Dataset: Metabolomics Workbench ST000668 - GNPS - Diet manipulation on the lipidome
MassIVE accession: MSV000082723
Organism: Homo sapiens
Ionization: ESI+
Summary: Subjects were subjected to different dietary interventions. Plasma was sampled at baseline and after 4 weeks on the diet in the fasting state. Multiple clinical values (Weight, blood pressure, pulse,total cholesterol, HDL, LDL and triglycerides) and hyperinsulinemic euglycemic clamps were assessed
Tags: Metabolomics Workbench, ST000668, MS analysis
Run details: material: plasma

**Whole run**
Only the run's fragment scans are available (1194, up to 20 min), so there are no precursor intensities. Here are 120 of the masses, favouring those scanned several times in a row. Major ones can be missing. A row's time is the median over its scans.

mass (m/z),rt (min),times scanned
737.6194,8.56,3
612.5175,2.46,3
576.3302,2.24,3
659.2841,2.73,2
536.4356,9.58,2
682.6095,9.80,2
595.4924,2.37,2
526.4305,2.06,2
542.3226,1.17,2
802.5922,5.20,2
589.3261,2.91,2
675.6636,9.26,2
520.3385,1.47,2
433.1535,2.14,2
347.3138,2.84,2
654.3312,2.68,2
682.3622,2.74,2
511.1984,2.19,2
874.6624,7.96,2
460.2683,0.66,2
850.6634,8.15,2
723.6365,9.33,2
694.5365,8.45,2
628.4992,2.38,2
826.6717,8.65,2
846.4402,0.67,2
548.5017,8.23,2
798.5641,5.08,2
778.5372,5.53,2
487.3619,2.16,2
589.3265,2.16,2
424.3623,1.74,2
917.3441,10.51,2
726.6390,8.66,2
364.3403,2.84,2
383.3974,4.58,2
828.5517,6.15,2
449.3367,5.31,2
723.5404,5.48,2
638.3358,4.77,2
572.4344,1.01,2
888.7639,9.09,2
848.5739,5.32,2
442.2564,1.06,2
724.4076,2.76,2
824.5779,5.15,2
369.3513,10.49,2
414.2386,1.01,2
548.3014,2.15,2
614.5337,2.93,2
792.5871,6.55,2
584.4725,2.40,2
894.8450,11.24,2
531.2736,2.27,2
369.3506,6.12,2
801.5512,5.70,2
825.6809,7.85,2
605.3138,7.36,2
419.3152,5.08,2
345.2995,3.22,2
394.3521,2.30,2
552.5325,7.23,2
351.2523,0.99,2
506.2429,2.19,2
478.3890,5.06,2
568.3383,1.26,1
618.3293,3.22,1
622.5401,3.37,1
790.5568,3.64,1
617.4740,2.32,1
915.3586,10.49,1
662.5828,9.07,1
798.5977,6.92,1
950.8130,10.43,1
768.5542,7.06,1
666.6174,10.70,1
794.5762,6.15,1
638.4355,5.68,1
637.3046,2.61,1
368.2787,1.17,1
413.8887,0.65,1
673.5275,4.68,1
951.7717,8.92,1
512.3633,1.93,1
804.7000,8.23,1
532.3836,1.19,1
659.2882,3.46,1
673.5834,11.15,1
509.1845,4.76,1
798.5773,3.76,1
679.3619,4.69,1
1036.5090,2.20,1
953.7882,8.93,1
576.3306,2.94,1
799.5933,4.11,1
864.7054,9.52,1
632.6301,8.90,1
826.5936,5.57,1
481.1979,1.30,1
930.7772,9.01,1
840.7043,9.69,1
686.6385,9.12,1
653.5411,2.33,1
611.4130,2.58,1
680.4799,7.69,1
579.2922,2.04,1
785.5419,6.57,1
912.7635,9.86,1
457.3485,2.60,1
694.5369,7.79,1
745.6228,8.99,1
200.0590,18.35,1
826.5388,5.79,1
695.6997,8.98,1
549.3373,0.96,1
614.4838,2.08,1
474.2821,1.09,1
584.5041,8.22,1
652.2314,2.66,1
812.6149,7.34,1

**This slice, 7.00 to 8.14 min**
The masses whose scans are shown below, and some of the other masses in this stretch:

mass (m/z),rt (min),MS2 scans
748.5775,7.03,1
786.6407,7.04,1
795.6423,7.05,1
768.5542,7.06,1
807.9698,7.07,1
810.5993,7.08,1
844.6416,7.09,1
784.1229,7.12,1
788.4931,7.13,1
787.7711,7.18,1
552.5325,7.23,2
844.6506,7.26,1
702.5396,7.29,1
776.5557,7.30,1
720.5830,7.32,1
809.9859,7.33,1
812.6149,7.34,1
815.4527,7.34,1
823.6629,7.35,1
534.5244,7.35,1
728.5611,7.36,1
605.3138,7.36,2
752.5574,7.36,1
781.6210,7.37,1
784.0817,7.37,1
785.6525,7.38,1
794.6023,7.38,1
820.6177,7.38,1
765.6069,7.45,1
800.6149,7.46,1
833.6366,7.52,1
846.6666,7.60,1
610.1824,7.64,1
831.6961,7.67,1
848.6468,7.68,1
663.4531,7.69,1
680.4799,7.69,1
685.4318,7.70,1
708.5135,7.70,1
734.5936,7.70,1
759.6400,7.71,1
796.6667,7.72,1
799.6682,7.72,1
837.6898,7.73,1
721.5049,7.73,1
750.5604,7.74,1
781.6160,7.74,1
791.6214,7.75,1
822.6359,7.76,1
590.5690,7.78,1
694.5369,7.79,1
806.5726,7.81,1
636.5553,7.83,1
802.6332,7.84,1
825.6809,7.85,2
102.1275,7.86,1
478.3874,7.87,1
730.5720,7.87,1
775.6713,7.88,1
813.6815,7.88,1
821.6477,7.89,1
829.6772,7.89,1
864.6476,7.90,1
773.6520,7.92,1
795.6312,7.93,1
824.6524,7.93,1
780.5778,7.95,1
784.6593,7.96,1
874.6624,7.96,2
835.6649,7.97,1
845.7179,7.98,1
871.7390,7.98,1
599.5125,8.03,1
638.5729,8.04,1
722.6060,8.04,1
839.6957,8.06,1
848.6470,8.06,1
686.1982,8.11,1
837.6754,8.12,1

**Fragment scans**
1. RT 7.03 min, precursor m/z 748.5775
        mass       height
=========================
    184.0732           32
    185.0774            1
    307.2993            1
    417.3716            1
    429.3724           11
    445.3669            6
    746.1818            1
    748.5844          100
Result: [M+H]+ of PC 33:0, C41H82NO8P.
Assigned peaks:
184.0732 C5H15NO4P+
748.5844 C41H83NO8P+ precursor

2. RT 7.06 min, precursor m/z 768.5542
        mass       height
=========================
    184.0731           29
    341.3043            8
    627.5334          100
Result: The ion is C43H79NO8P+.
Assigned peaks:
184.0731 C5H15NO4P+
341.3043 C21H41O3+
627.5334 C41H71O4+

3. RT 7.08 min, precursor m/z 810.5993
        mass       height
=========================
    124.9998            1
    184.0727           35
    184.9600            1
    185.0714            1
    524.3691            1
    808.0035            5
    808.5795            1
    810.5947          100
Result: PC 38:4, C46H84NO8P, [M+H]+; phosphatidylcholine by its class-specific fragments.
Assigned peaks:
124.9998 C2H6O4P+
184.0727 C5H15NO4P+
810.5947 C46H85NO8P+ precursor

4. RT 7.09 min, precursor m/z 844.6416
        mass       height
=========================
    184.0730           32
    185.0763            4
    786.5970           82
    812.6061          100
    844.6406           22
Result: Best ion formula, uncertain: C47H91NO9P+.
Assigned peaks:
184.0730 C5H15NO4P+
786.5970 C44H85NO8P+
844.6406 C47H91NO9P+ precursor

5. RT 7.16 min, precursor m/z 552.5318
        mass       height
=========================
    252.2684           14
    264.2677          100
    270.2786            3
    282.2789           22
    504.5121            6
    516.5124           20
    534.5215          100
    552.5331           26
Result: Lipid: Cer 18:1;O2/17:0 (C35H69NO3, [M+H]+). Double-bond positions are not determined.
Assigned peaks:
252.2684 C17H34N+
264.2677 C18H34N+
282.2789 C18H36NO+
504.5121 C34H66NO+
516.5124 C35H66NO+
534.5215 C35H68NO2+
552.5331 C35H70NO3+ precursor

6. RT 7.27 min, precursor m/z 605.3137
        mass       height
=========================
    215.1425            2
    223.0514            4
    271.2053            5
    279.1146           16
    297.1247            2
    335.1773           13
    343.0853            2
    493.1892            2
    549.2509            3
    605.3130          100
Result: Neutral formula C33H50O6P2 ([M+H]+); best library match Bis (2,4-di-tert-butylphenyl) pentaerythritol diphosphite, SMILES CC(C)(C)c1ccc(OP2OCC3(CO2)COP(Oc2ccc(C(C)(C)C)cc2C(C)(C)C)OC3)c(C(C)(C)C)c1.
Assigned peaks:
215.1425 C15H19O+
223.0514 C11H12O3P+
271.2053 C19H27O+
335.1773 C19H28O3P+
605.3130 C33H51O6P2+ precursor

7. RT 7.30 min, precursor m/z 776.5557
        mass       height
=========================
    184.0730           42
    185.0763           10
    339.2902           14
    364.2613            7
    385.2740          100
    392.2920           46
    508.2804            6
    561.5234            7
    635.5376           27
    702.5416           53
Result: The ion is C45H79NO7P+.
Assigned peaks:
184.0730 C5H15NO4P+
339.2902 C21H39O3+
385.2740 C25H37O3+
508.2804 C27H43NO6P+
561.5234 C37H69O3+
635.5376 C43H71O3+

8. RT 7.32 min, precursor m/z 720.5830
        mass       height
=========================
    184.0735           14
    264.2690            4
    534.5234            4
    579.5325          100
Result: Best ion formula, uncertain: C40H83NO7P+. This scan alone may not settle the call.
Assigned peaks:
184.0735 C5H15NO4P+
264.2690 C18H34N+
534.5234 C35H68NO2+
579.5325 C37H71O4+

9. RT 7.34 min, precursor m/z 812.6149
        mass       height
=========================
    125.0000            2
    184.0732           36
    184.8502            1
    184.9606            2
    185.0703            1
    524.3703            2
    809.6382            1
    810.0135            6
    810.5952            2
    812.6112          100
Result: [M+H]+ of PC 38:3, C46H86NO8P (rule-based lipid annotation).
Assigned peaks:
125.0000 C2H6O4P+
184.0732 C5H15NO4P+
524.3703 C26H55NO7P+
812.6112 C46H87NO8P+ precursor

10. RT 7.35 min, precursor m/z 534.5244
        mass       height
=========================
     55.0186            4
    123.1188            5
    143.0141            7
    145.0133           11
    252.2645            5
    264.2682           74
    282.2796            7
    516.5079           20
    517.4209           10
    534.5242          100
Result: Formula only (level 4): ion C35H68NO2+; adduct uncertain.
Assigned peaks:
55.0186 C3H3O+
264.2682 C18H34N+
282.2796 C18H36NO+
534.5242 C35H68NO2+ precursor

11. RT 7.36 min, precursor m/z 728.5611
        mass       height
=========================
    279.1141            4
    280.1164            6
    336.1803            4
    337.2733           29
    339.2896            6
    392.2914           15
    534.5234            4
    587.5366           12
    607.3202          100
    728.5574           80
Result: Best ion formula, uncertain: C41H79NO7P+. This scan alone may not settle the call.

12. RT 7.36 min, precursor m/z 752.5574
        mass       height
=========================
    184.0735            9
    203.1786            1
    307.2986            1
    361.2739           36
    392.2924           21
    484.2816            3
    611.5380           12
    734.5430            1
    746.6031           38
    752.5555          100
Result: The ion is C43H79NO7P+.
Assigned peaks:
184.0735 C5H15NO4P+
361.2739 C23H37O3+
484.2816 C25H43NO6P+
611.5380 C41H71O3+
752.5555 C43H79NO7P+ precursor

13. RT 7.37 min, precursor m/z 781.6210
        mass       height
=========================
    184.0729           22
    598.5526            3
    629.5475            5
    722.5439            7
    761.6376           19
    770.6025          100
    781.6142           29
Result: Best ion formula, uncertain: C43H87N2NaO6P+. This scan alone may not settle the call. Some main peaks are unassigned, so the spectrum may be mixed.

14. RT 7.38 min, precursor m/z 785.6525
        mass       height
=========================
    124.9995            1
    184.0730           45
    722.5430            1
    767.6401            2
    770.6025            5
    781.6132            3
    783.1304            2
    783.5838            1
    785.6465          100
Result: SM 40:2;O2, C45H89N2O6P, [M+H]+; sphingomyelin by its class-specific fragments.
Assigned peaks:
184.0730 C5H15NO4P+
767.6401 C45H88N2O5P+
785.6465 C45H90N2O6P+ precursor

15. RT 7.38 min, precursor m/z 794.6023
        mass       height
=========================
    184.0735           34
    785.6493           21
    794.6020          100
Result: ether phosphatidylcholine; PC O-38:5; C46H84NO7P; [M+H]+. Only the total of carbons and double bonds is known.
Assigned peaks:
184.0735 C5H15NO4P+
794.6020 C46H85NO7P+ precursor

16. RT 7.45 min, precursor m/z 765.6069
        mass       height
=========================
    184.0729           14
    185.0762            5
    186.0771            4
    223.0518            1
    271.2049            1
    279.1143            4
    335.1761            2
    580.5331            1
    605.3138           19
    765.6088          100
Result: Best ion formula, uncertain: C41H86N2O8P+. This scan alone may not settle the call.

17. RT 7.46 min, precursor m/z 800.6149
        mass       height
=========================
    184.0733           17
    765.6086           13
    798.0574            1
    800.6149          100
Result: Likely formula C45H86NO8P ([M+H]+, ion C45H87NO8P+).
Assigned peaks:
184.0733 C5H15NO4P+
800.6149 C45H87NO8P+ precursor

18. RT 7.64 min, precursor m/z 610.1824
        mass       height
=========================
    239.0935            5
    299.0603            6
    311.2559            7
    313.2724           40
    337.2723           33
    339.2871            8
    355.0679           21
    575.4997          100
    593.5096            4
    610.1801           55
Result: Reads as siloxane background ion. This scan alone may not settle the call.

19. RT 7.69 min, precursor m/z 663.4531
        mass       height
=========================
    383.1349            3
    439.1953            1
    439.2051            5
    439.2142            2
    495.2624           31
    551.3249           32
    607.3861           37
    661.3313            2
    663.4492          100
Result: Putatively Tris(2,4-di-tert-butylphenyl)phosphate (C42H63O4P, [M+H]+): CC(C)(C)c1ccc(OP(=O)(Oc2ccc(C(C)(C)C)cc2C(C)(C)C)Oc2ccc(C(C)(C)C)cc2C(C)(C)C)c(C(C)(C)C)c1.
Assigned peaks:
439.2051 C26H32O4P+
495.2624 C30H40O4P+
551.3249 C34H48O4P+
607.3861 C38H56O4P+
663.4492 C42H64O4P+ precursor

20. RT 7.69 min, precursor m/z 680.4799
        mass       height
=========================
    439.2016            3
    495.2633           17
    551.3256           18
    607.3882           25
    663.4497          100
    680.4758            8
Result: Elutes with scan 19, and together they fit one molecule, C42H63O4P, as [M+H]+ there and [M+NH4]+ here. [M+NH4]+ of C42H63O4P, probably Tris(2,4-di-tert-butylphenyl)phosphate, CC(C)(C)c1ccc(OP(=O)(Oc2ccc(C(C)(C)C)cc2C(C)(C)C)Oc2ccc(C(C)(C)C)cc2C(C)(C)C)c(C(C)(C)C)c1.
Assigned peaks:
495.2633 C30H40O4P+
551.3256 C34H48O4P+
607.3882 C38H56O4P+
663.4497 C42H64O4P+
680.4758 C42H67NO4P+ precursor
Candidates for C42H63O4P [M+NH4]+, with the chance of each:
Tris(2,4-di-tert-butylphenyl)phosphate, CC(C)(C)c1ccc(OP(=O)(Oc2ccc(C(C)(C)C)cc2C(C)(C)C)Oc2ccc(C(C)(C)C)cc2C(C)(C)C)c(C(C)(C)C)c1 73%
something else 27%

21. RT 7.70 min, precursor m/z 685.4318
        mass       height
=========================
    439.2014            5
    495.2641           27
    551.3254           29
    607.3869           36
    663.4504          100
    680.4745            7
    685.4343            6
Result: Elutes with scan 19, and the two masses fit one molecule, C42H63O4P, as [M+H]+ there and [M+Na]+ here. Tentatively Tris(2,4-di-tert-butylphenyl)phosphate, CC(C)(C)c1ccc(OP(=O)(Oc2ccc(C(C)(C)C)cc2C(C)(C)C)Oc2ccc(C(C)(C)C)cc2C(C)(C)C)c(C(C)(C)C)c1 (C42H63O4P, [M+Na]+). Some main peaks are unassigned, so the spectrum may be mixed.

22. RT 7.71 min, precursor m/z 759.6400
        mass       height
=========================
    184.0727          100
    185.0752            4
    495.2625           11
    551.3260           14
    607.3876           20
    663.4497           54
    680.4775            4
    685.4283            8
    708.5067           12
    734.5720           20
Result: Fragments are those of a sphingomyelin. Mass fits SM 38:1;O2, C43H87N2O6P, as [M+H]+.
Assigned peaks:
184.0727 C5H15NO4P+

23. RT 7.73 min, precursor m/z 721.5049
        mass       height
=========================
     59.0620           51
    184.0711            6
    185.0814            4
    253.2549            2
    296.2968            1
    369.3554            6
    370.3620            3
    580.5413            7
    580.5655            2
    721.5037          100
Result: Best ion formula, uncertain: C44H70N2O4P+. This ion alone may not settle the call.

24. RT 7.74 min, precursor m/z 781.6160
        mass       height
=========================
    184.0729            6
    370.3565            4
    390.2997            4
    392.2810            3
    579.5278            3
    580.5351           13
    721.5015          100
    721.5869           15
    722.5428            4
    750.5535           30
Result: Appears at about the same time as scan 22, and together they fit one molecule, C43H87N2O6P, as [M+H]+ there and [M+Na]+ here. That would make the ion C43H87N2NaO6P+.

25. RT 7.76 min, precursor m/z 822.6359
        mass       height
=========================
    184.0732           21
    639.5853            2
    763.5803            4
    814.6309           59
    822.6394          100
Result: Best ion formula, uncertain: C48H89NO7P+.

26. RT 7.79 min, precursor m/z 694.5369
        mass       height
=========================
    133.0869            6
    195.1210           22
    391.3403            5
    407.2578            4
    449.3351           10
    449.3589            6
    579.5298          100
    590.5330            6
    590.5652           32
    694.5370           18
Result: Best ion formula, uncertain: C37H77NO8P+.

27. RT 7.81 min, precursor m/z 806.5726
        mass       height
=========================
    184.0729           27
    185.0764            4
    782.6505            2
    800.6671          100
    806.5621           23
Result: Best ion formula, uncertain: C46H81NO8P+. Some main peaks are unassigned, so the spectrum may be mixed.

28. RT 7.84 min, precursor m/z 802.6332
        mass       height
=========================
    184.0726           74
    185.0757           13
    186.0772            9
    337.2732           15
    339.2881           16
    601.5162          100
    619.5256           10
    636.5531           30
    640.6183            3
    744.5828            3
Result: Fragments are those of a phosphatidylcholine. Mass fits PC 37:1, C45H88NO8P, as [M+H]+.
Assigned peaks:
184.0726 C5H15NO4P+
337.2732 C21H37O3+
339.2881 C21H39O3+
619.5256 C39H71O5+
636.5531 C39H74NO5+

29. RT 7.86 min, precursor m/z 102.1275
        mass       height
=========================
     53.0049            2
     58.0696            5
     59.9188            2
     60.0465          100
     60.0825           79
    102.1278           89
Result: Best ion formula, uncertain: C6H16N+. Some main peaks are unassigned, so the spectrum may be mixed.

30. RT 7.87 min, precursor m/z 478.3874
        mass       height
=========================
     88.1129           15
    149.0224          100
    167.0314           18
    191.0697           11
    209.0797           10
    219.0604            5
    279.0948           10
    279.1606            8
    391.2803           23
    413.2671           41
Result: Best ion formula, uncertain: C29H52NO4+. This scan alone may not settle the call.
Assigned peaks:
88.1129 C5H14N+
149.0224 C8H5O3+
191.0697 C11H11O3+
209.0797 C11H13O4+
279.1606 C16H23O4+

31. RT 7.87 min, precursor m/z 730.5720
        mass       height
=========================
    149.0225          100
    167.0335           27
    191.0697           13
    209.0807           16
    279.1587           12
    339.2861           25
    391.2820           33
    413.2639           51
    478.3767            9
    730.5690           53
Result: The ion is C41H81NO7P+. Class: Glycerophospholipids. This scan alone may not settle the call.
Assigned peaks:
149.0225 C8H5O3+
167.0335 C8H7O4+
191.0697 C11H11O3+
209.0807 C11H13O4+
279.1587 C16H23O4+
391.2820 C24H39O4+
413.2639 C19H42O7P+
730.5690 C41H81NO7P+ precursor

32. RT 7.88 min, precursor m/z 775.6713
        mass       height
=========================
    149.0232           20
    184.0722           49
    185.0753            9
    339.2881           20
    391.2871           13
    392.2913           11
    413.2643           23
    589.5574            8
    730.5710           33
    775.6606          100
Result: Lipid: SM 39:0;O2 (C44H91N2O6P, [M+H]+).
Assigned peaks:
149.0232 C8H5O3+
184.0722 C5H15NO4P+
339.2881 C21H39O3+
775.6606 C44H92N2O6P+ precursor

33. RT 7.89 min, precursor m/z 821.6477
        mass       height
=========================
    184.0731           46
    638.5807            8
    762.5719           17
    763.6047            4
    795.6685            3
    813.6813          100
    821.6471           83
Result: Best ion formula, uncertain: C46H91N2NaO6P+.

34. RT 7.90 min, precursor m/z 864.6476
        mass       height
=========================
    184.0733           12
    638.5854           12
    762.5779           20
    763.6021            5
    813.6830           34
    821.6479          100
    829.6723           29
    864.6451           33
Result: The ion is C50H91NO8P+. This scan alone may not settle the call.

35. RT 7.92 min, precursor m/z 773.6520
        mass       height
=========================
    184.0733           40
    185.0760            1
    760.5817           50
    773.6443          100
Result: Level 3: SM 39:1;O2 | C44H89N2O6P | [M+H]+. Only the total of carbons and double bonds is known.
Assigned peaks:
184.0733 C5H15NO4P+
773.6443 C44H90N2O6P+ precursor

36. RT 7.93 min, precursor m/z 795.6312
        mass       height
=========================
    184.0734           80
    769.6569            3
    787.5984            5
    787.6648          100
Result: Comes out with scan 35, and together they fit one molecule, C44H89N2O6P, as [M+H]+ there and [M+Na]+ here. The ion is then C44H89N2NaO6P+.

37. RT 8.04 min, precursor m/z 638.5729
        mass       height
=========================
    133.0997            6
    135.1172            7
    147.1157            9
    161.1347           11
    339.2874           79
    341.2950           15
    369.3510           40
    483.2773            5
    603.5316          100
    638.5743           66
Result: [M+NH4]+ of DG 18:1_18:1, C39H72O5 (rule-based lipid annotation).
Assigned peaks:
135.1172 C10H15+
147.1157 C11H15+
339.2874 C21H39O3+
603.5316 C39H71O4+
638.5743 C39H76NO5+ precursor

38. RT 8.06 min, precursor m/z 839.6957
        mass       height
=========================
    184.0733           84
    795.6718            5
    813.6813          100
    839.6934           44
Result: Likely formula C49H95N2O6P ([M+H]+, ion C49H96N2O6P+).
Assigned peaks:
184.0733 C5H15NO4P+
795.6718 C47H92N2O5P+
813.6813 C47H94N2O6P+
839.6934 C49H96N2O6P+ precursor

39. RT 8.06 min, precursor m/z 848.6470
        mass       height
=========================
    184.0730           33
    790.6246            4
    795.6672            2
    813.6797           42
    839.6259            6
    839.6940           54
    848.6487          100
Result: Level 3: PC O-42:6 | C50H90NO7P | [M+H]+.
Assigned peaks:
184.0730 C5H15NO4P+
848.6487 C50H91NO7P+ precursor

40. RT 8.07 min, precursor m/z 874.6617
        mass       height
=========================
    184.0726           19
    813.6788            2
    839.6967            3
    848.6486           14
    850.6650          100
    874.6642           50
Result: Best ion formula, uncertain: C52H93NO7P+. This scan alone may not settle the call.

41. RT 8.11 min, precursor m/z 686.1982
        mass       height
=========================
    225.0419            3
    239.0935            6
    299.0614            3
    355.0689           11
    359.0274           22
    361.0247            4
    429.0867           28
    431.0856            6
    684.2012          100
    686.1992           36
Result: Reads as siloxane background ion.

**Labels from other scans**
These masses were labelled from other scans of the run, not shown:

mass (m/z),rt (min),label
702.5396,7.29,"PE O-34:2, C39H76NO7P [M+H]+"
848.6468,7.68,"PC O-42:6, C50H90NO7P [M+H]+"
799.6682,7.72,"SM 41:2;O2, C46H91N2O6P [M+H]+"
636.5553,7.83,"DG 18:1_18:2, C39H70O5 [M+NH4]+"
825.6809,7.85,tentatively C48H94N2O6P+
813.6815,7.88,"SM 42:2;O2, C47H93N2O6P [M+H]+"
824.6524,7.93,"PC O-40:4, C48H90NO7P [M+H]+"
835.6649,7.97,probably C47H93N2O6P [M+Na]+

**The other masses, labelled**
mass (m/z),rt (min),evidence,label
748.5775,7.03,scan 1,"PC 33:0, C41H82NO8P [M+H]+"
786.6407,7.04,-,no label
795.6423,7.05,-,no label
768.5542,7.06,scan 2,C43H79NO8P+
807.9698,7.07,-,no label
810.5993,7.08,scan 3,"PC 38:4, C46H84NO8P [M+H]+"
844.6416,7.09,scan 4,tentatively C47H91NO9P+
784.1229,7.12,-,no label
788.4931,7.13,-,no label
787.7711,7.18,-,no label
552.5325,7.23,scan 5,"Cer 18:1;O2/17:0, C35H69NO3 [M+H]+"
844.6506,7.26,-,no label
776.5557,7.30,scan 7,C45H79NO7P+
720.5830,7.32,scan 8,tentatively C40H83NO7P+
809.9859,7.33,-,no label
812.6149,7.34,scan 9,"PC 38:3, C46H86NO8P [M+H]+"
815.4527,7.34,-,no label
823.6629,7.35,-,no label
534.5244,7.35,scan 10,C35H68NO2+
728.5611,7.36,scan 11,tentatively C41H79NO7P+
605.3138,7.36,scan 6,"putatively Bis (2,4-di-tert-butylphenyl) pentaerythritol diphosphite, C33H50O6P2 [M+H]+, usually a lab contaminant"
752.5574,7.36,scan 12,C43H79NO7P+
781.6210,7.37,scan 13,tentatively C43H87N2NaO6P+ (the spectrum may be mixed)
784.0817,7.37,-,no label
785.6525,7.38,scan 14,"SM 40:2;O2, C45H89N2O6P [M+H]+"
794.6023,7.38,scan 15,"PC O-38:5, C46H84NO7P [M+H]+"
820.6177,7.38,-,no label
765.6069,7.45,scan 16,tentatively C41H86N2O8P+
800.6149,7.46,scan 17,probably C45H86NO8P [M+H]+
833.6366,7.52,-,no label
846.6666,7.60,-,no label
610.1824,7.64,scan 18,probably a siloxane background ion
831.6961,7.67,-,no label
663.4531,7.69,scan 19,"putatively Tris(2,4-di-tert-butylphenyl)phosphate, C42H63O4P [M+H]+, usually a lab contaminant"
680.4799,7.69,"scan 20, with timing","probably [M+NH4]+ of the molecule that gives 663.4531 (putatively Tris(2,4-di-tert-butylphenyl)phosphate), usually a lab contaminant"
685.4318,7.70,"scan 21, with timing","probably [M+Na]+ of the molecule that gives 663.4531 (putatively Tris(2,4-di-tert-butylphenyl)phosphate), usually a lab contaminant"
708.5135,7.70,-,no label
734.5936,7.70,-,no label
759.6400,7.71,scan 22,"SM 38:1;O2, C43H87N2O6P [M+H]+"
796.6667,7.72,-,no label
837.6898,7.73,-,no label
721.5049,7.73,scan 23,tentatively C44H70N2O4P+
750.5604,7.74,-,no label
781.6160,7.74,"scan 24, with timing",probably [M+Na]+ of the molecule that gives 759.6400 (SM 38:1;O2)
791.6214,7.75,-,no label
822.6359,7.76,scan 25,tentatively C48H89NO7P+
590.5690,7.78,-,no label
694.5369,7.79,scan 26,tentatively C37H77NO8P+
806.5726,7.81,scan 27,tentatively C46H81NO8P+ (the spectrum may be mixed)
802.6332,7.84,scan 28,"PC 37:1, C45H88NO8P [M+H]+"
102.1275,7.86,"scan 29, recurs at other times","tentatively C6H16N+ (the spectrum may be mixed) (perhaps background, or a peak's tail)"
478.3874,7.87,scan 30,tentatively C29H52NO4+
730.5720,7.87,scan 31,probably C41H81NO7P+
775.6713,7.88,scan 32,"SM 39:0;O2, C44H91N2O6P [M+H]+"
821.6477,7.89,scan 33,tentatively C46H91N2NaO6P+
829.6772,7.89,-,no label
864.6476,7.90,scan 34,probably C50H91NO8P+
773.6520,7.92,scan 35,"SM 39:1;O2, C44H89N2O6P [M+H]+"
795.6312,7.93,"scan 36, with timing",probably [M+Na]+ of the molecule that gives 773.6520 (SM 39:1;O2)
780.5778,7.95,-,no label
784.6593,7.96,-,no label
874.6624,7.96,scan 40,tentatively C52H93NO7P+
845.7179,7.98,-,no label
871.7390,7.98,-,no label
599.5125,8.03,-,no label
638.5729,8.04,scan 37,"DG 18:1_18:1, C39H72O5 [M+NH4]+"
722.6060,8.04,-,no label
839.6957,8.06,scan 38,probably C49H95N2O6P [M+H]+
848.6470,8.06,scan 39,"PC O-42:6, C50H90NO7P [M+H]+"
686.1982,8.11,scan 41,probably a siloxane background ion
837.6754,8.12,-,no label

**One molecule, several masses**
- At 7.69 min, 3 masses probably come from one molecule, putatively Tris(2,4-di-tert-butylphenyl)phosphate (C42H63O4P), usually a lab contaminant: 663.4531 [M+H]+, 685.4318 [M+Na]+ and 680.4799 [M+NH4]+.
- At 7.71 min, 2 masses probably come from one molecule, SM 38:1;O2 (C43H87N2O6P): 759.6400 [M+H]+ and 781.6160 [M+Na]+.
- At 7.92 min, 2 masses probably come from one molecule, SM 39:1;O2 (C44H89N2O6P): 773.6520 [M+H]+ and 795.6312 [M+Na]+.